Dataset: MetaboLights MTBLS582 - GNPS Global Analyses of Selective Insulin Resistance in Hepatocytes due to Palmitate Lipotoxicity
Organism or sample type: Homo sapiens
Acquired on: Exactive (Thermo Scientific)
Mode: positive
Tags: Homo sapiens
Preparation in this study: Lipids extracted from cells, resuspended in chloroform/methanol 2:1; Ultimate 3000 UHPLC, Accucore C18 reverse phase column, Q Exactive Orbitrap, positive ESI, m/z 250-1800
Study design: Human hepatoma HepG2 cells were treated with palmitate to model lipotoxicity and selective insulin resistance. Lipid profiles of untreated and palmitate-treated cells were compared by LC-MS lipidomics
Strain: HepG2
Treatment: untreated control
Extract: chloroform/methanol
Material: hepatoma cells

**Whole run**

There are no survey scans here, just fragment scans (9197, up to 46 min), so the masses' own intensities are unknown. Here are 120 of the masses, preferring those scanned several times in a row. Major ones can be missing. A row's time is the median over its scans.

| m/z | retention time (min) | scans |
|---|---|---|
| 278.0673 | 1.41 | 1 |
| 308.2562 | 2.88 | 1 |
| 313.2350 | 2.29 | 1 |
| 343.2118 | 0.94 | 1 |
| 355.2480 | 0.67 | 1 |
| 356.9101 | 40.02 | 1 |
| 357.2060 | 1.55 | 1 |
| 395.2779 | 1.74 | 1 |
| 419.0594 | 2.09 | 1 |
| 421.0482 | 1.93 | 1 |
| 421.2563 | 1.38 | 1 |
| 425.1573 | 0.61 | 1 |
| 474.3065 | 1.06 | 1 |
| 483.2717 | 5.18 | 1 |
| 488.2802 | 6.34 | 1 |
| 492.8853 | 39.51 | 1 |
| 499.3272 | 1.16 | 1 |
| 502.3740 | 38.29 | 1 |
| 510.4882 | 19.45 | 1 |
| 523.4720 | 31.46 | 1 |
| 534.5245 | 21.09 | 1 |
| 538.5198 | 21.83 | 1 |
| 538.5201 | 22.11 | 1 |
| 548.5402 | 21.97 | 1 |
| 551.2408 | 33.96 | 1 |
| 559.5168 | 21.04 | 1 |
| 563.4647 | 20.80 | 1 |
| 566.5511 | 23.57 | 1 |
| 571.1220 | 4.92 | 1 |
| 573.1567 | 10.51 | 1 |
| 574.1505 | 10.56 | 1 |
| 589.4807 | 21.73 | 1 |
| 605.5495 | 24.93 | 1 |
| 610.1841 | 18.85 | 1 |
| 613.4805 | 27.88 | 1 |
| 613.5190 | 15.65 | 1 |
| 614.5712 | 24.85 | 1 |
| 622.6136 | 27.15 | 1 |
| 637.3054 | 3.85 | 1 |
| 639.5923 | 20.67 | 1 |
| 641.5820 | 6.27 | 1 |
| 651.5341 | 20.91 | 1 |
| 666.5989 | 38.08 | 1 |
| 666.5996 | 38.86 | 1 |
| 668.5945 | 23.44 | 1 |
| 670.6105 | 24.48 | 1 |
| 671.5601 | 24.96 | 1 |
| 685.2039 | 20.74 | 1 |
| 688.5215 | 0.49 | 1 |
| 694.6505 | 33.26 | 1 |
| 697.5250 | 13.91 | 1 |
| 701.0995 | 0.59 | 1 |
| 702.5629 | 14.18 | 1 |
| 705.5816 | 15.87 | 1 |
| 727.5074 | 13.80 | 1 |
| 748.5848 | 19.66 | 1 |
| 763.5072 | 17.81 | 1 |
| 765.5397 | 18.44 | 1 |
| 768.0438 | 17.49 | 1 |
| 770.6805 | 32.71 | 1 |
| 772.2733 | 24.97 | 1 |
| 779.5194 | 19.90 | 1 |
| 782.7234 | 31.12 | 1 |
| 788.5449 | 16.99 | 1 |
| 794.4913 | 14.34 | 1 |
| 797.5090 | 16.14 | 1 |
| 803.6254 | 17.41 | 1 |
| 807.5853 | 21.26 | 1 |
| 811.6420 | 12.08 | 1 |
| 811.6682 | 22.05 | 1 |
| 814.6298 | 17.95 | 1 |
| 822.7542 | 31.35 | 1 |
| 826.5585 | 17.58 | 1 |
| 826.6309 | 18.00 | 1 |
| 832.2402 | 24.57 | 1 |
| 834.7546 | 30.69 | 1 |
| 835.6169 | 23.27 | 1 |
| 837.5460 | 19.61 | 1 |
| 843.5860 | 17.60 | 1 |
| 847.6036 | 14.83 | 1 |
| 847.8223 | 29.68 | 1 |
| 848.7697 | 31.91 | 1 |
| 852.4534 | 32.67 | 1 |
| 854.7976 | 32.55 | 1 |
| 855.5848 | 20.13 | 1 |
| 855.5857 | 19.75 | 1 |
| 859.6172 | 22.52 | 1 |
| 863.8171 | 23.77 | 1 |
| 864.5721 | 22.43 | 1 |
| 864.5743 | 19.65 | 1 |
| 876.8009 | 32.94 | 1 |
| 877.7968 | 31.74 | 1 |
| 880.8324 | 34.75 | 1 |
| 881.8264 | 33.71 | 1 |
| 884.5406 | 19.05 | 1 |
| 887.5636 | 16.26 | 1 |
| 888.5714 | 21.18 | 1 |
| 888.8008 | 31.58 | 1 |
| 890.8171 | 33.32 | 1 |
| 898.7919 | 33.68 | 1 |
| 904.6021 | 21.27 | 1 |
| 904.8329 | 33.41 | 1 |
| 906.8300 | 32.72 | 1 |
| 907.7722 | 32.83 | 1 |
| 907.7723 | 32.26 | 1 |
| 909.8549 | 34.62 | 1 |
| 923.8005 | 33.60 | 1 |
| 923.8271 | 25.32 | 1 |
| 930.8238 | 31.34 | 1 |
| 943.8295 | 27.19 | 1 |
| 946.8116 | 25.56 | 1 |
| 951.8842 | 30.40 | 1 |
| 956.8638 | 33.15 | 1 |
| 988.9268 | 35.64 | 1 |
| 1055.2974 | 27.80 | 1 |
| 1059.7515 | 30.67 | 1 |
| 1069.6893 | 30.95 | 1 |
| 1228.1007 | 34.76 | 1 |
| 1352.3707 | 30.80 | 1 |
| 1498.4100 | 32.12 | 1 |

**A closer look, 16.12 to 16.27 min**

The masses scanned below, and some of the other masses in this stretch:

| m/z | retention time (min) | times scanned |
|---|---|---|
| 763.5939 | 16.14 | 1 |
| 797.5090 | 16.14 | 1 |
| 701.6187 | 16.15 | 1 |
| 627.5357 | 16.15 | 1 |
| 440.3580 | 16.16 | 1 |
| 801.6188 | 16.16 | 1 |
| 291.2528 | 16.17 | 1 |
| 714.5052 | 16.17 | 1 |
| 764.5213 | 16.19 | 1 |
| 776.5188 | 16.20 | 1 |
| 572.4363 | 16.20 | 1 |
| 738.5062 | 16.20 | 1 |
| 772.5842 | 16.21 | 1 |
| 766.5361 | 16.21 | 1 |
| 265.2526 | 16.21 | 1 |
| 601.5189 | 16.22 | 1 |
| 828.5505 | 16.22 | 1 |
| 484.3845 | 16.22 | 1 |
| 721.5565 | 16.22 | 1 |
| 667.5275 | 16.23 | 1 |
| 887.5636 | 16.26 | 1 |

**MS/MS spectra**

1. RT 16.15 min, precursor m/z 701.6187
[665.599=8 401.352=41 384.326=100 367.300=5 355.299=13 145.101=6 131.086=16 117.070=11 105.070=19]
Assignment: Ion formula probably C44H81N2O4+. Estimated probability 0.67. Class: Fatty Acyls.
Candidates for C44H80N2O4 [M+H]+, with the chance of each: 0.42 CCCCCCC(O)CCCCCCCCCCC(=O)NCc1cccc(CNC(=O)CCCCCCCCCCC(O)CCCCCC)c1; 0.58 none of these
Peaks: m/z 105.070 C8H9+; m/z 117.070 C9H9+; m/z 131.086 C10H11+; m/z 145.101 C11H13+; m/z 367.300 C26H39O+; m/z 665.599 C44H77N2O2+ (2 H2O lost)

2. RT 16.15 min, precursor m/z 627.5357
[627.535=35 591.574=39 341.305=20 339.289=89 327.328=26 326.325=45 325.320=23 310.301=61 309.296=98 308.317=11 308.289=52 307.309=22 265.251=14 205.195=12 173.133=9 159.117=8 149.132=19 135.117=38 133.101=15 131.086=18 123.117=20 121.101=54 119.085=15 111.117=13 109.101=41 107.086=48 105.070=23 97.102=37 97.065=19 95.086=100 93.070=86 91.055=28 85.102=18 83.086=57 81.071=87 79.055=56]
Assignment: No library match. No formula scored well. Small ions: 173.133 C13H17+, 133.101 C10H13+, 131.086 C10H11+, 123.117 C9H15+, 121.101 C9H13+, 111.117 C8H15+, 109.101 C8H13+, 107.086 C8H11+, 105.070 C8H9+, 97.102 C7H13+, 97.065 C6H9O+, 95.086 C7H11+, 93.070 C7H9+, 91.055 C7H7+, 85.102 C6H13+, 83.086 C6H11+, 81.071 C6H9+, 79.055 C6H7+. Often a marker: 91.055 (benzyl or tropylium); isomers are possible.

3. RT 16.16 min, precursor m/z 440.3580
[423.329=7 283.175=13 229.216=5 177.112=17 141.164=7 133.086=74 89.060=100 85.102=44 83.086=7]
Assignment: Ion C22H50NO7+, likely [M+NH4]+ of C22H46O7; structure open. Estimated probability 0.99. Class: Organooxygen compounds.
Candidates for C22H46O7 [M+NH4]+, with the chance of each: 0.45 CCCCCCCCCCOCCOCCOCCOCCOCCOCCO; 0.06 CC(C)CCCCCCCOCCOCCOCCOCCOCCOCCO; 0.49 none of these
Peaks: m/z 83.086 C6H11+; m/z 85.102 C6H13+; m/z 89.060 C4H9O2+; m/z 133.086 C6H13O3+; m/z 141.164 C10H21+; m/z 177.112 C8H17O4+; m/z 283.175 C12H27O7+

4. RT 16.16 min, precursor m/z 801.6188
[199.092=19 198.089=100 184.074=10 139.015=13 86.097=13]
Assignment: Ion formula probably C45H87NO8P+. What was isolated is the M+1 isotope of that ion. Estimated probability 0.66.

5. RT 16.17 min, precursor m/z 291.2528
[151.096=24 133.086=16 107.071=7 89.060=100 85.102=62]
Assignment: Ion C16H35O4+, likely [M+H]+ of C16H34O4; structure open. Estimated probability 1.00. Class: Organooxygen compounds.
Peaks: m/z 85.102 C6H13+; m/z 107.071 C4H11O3+; m/z 151.096 C6H15O4+

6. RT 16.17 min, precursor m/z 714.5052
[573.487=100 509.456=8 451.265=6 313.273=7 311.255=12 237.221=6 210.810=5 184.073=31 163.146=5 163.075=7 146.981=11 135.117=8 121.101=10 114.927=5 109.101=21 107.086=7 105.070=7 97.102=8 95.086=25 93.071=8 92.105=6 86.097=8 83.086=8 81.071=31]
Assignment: Ion formula C39H73NO8P+; adduct and structure open.

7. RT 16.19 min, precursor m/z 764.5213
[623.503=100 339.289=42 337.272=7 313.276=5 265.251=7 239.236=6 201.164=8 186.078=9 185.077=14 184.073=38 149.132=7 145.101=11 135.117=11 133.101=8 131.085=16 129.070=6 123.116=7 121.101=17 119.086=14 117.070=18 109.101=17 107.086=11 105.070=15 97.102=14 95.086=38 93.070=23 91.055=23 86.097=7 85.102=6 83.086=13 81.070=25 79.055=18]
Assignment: Ion formula C43H75NO8P+; adduct and structure open. Estimated probability 1.00. Class: Glycerophospholipids.
Peaks: m/z 79.055 C6H7+; m/z 81.070 C6H9+; m/z 83.086 C6H11+; m/z 85.102 C6H13+; m/z 86.097 C5H12N+; m/z 91.055 C7H7+; m/z 93.070 C7H9+; m/z 95.086 C7H11+; m/z 97.102 C7H13+; m/z 105.070 C8H9+; m/z 107.086 C8H11+; m/z 109.101 C8H13+; m/z 117.070 C9H9+; m/z 119.086 C9H11+; m/z 121.101 C9H13+; m/z 123.116 C9H15+; m/z 129.070 C10H9+; m/z 131.085 C10H11+; m/z 133.101 C10H13+; m/z 135.117 C10H15+; m/z 145.101 C11H13+; m/z 149.132 C11H17+; m/z 184.073 C5H15NO4P+; m/z 201.164 C15H21+

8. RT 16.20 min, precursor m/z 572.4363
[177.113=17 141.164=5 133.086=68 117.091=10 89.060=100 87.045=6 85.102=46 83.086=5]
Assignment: Tentatively CCCCCCCCCCOCCOCCOCCOCCOCCOCCOCCOCCOCCO or a related isomer (C28H58O10, [M+NH4]+). Estimated probability 0.52. Class: Organooxygen compounds.
Candidates for C28H58O10 [M+NH4]+, with the chance of each: 0.32 CCCCCCCCCCOCCOCCOCCOCCOCCOCCOCCOCCOCCO; 0.04 CC(C)CCCCCCCOCCOCCOCCOCCOCCOCCOCCOCCOCCO; 0.64 none of these
Peaks: m/z 83.086 C6H11+; m/z 85.102 C6H13+; m/z 87.045 C4H7O2+; m/z 89.060 C4H9O2+; m/z 117.091 C6H13O2+; m/z 133.086 C6H13O3+; m/z 141.164 C10H21+; m/z 177.113 C8H17O4+

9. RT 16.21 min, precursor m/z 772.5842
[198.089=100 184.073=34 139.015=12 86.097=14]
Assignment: Ion formula C43H83NO8P+; adduct and structure open. Estimated probability 0.99. Class: Glycerophospholipids.
Candidates for C43H83NO8P [M]+, with the chance of each: 0.16 CCCCCC=CCC=CCCCCCCCC(=O)OC(COC(=O)CCCCCCCCCCCCCCC)COP(=O)(OC)OCC[N+](C)(C)C (in silico); 0.84 none of these
Peaks: m/z 86.097 C5H12N+; m/z 139.015 C3H8O4P+; m/z 184.073 C5H15NO4P+; m/z 198.089 C6H17NO4P+

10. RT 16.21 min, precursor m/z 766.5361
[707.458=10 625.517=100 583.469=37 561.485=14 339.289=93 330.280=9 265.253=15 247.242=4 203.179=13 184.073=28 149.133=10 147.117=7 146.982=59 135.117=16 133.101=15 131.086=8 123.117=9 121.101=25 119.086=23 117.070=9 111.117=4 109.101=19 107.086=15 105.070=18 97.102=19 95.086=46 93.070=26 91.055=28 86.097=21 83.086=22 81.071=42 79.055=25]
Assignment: Ion formula C43H77NO8P+; adduct and structure open. Estimated probability 1.00. Class: Glycerophospholipids.
Peaks: m/z 79.055 C6H7+; m/z 81.071 C6H9+; m/z 83.086 C6H11+; m/z 86.097 C5H12N+; m/z 91.055 C7H7+; m/z 93.070 C7H9+; m/z 95.086 C7H11+; m/z 97.102 C7H13+; m/z 105.070 C8H9+; m/z 107.086 C8H11+; m/z 109.101 C8H13+; m/z 111.117 C8H15+; m/z 117.070 C9H9+; m/z 119.086 C9H11+; m/z 121.101 C9H13+; m/z 123.117 C9H15+; m/z 131.086 C10H11+; m/z 133.101 C10H13+; m/z 135.117 C10H15+; m/z 147.117 C11H15+; m/z 149.133 C11H17+; m/z 203.179 C15H23+; m/z 265.253 C18H33O+; m/z 330.280 C22H36NO+

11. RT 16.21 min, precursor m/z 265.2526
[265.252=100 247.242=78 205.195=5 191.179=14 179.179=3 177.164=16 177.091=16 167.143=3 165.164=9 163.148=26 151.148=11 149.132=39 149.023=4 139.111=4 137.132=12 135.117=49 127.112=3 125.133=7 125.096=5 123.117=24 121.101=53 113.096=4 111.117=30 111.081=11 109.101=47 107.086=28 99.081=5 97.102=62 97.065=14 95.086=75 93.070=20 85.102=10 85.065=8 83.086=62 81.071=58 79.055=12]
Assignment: Ion formula C18H33O+; adduct and structure open. Estimated probability 1.00. Class: Fatty Acyls.
Peaks: m/z 79.055 C6H7+; m/z 81.071 C6H9+; m/z 83.086 C6H11+; m/z 85.065 C5H9O+; m/z 85.102 C6H13+; m/z 93.070 C7H9+; m/z 95.086 C7H11+; m/z 97.065 C6H9O+; m/z 97.102 C7H13+; m/z 99.081 C6H11O+; m/z 107.086 C8H11+; m/z 109.101 C8H13+; m/z 111.081 C7H11O+; m/z 111.117 C8H15+; m/z 113.096 C7H13O+; m/z 121.101 C9H13+; m/z 123.117 C9H15+; m/z 125.096 C8H13O+; m/z 125.133 C9H17+; m/z 127.112 C8H15O+; m/z 135.117 C10H15+; m/z 137.132 C10H17+; m/z 139.111 C9H15O+; m/z 149.132 C11H17+; m/z 151.148 C11H19+; m/z 163.148 C12H19+; m/z 165.164 C12H21+; m/z 167.143 C11H19O+ (C7H14 lost); m/z 177.164 C13H21+ (C5H12O lost); m/z 179.179 C13H23+ (C5H10O lost); m/z 191.179 C14H23+ (C4H10O lost); m/z 205.195 C15H25+ (C3H8O lost); m/z 265.252 C18H33O+ precursor

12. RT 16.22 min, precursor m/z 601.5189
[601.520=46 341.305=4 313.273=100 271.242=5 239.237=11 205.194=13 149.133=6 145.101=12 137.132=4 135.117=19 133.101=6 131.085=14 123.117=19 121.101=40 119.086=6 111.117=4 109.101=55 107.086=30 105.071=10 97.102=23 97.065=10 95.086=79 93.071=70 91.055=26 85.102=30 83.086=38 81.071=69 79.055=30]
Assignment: Ion formula C39H69O4+; adduct and structure open. Estimated probability 0.97. Class: Glycerolipids.
Peaks: m/z 79.055 C6H7+; m/z 81.071 C6H9+; m/z 83.086 C6H11+; m/z 85.102 C6H13+; m/z 91.055 C7H7+; m/z 93.071 C7H9+; m/z 95.086 C7H11+; m/z 97.065 C6H9O+; m/z 97.102 C7H13+; m/z 105.071 C8H9+; m/z 107.086 C8H11+; m/z 109.101 C8H13+; m/z 111.117 C8H15+; m/z 119.086 C9H11+; m/z 121.101 C9H13+; m/z 123.117 C9H15+; m/z 131.085 C10H11+; m/z 133.101 C10H13+; m/z 135.117 C10H15+; m/z 137.132 C10H17+; m/z 145.101 C11H13+; m/z 149.133 C11H17+; m/z 601.520 C39H69O4+ precursor

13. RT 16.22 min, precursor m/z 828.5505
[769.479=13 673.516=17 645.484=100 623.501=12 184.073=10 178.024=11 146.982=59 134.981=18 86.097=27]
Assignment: Ion C46H80NNaO8P+, likely [M+Na]+ of C46H80NO8P; structure open. Estimated probability 0.83. Class: Glycerophospholipids.
Peaks: m/z 86.097 C5H12N+; m/z 134.981 CH5NaO4P+; m/z 146.982 C2H5NaO4P+; m/z 178.024 C7H7NaO4+•; m/z 645.484 C34H71NaO7P+; m/z 673.516 C36H75NaO7P+; m/z 769.479 C43H71NaO8P+ (C3H9N lost)

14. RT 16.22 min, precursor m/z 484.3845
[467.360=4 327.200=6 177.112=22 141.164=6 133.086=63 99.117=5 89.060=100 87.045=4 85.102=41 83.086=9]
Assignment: Tentatively CCCCCCCCCCOCCOCCOCCOCCOCCOCCOCCO or a related isomer (C24H50O8, [M+NH4]+). Estimated probability 0.54. Class: Organooxygen compounds.
Peaks: m/z 83.086 C6H11+; m/z 85.102 C6H13+; m/z 87.045 C4H7O2+; m/z 89.060 C4H9O2+; m/z 99.117 C7H15+; m/z 133.086 C6H13O3+; m/z 141.164 C10H21+; m/z 177.112 C8H17O4+; m/z 467.360 C24H51O8+ (NH3 lost)

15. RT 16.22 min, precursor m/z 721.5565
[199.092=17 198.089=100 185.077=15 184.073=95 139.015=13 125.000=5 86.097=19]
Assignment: Tentatively the lipid PC 31:0 (C39H78NO8P, [M+H]+). What was isolated is the M+1 isotope of that ion. Estimated probability 0.51.

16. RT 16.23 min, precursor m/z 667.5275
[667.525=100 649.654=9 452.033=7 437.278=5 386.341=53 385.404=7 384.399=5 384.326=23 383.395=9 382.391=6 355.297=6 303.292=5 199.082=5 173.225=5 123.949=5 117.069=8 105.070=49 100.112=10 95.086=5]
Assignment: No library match. No formula scored well. Small ions: 105.070 C8H9+, 100.112 C6H14N+, 95.086 C7H11+.

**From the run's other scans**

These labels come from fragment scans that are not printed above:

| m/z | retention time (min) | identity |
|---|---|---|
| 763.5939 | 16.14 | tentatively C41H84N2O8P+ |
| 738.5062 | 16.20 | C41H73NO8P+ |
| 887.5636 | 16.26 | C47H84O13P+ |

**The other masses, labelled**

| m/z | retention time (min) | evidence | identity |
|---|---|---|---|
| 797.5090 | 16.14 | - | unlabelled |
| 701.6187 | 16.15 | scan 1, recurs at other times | tentatively C44H81N2O4+ (perhaps background, or a peak's tail) |
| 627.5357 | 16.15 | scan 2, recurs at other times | unlabelled (perhaps background, or a peak's tail) |
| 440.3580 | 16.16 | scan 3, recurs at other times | probably C22H46O7 [M+NH4]+ (perhaps background, or a peak's tail) |
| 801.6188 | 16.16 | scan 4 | perhaps an isotope peak of C45H87NO8P+ |
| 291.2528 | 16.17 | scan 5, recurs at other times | probably C16H34O4 [M+H]+ (perhaps background, or a peak's tail) |
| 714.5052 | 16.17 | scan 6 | probably C39H73NO8P+ |
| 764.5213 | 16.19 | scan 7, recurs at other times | C43H75NO8P+ (perhaps background, or a peak's tail) |
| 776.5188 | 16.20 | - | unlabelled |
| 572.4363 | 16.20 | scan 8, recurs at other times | tentatively CCCCCCCCCCOCCOCCOCCOCCOCCOCCOCCOCCOCCO or an isomer, C28H58O10 [M+NH4]+, usually a lab contaminant (perhaps background, or a peak's tail) |
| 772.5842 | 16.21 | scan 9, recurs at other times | C43H83NO8P+ (perhaps background, or a peak's tail) |
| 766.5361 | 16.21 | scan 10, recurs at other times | C43H77NO8P+ (perhaps background, or a peak's tail) |
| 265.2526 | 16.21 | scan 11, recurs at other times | C18H33O+ (perhaps background, or a peak's tail) |
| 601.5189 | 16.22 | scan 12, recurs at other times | C39H69O4+ (perhaps background, or a peak's tail) |
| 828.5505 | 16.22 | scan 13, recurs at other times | probably C46H80NO8P [M+Na]+ (perhaps background, or a peak's tail) |
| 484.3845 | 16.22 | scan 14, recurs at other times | tentatively CCCCCCCCCCOCCOCCOCCOCCOCCOCCOCCO or an isomer, C24H50O8 [M+NH4]+, usually a lab contaminant (perhaps background, or a peak's tail) |
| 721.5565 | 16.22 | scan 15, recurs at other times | perhaps an isotope peak of C39H79NO8P+ (perhaps background, or a peak's tail) |
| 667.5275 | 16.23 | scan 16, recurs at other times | unlabelled (perhaps background, or a peak's tail) |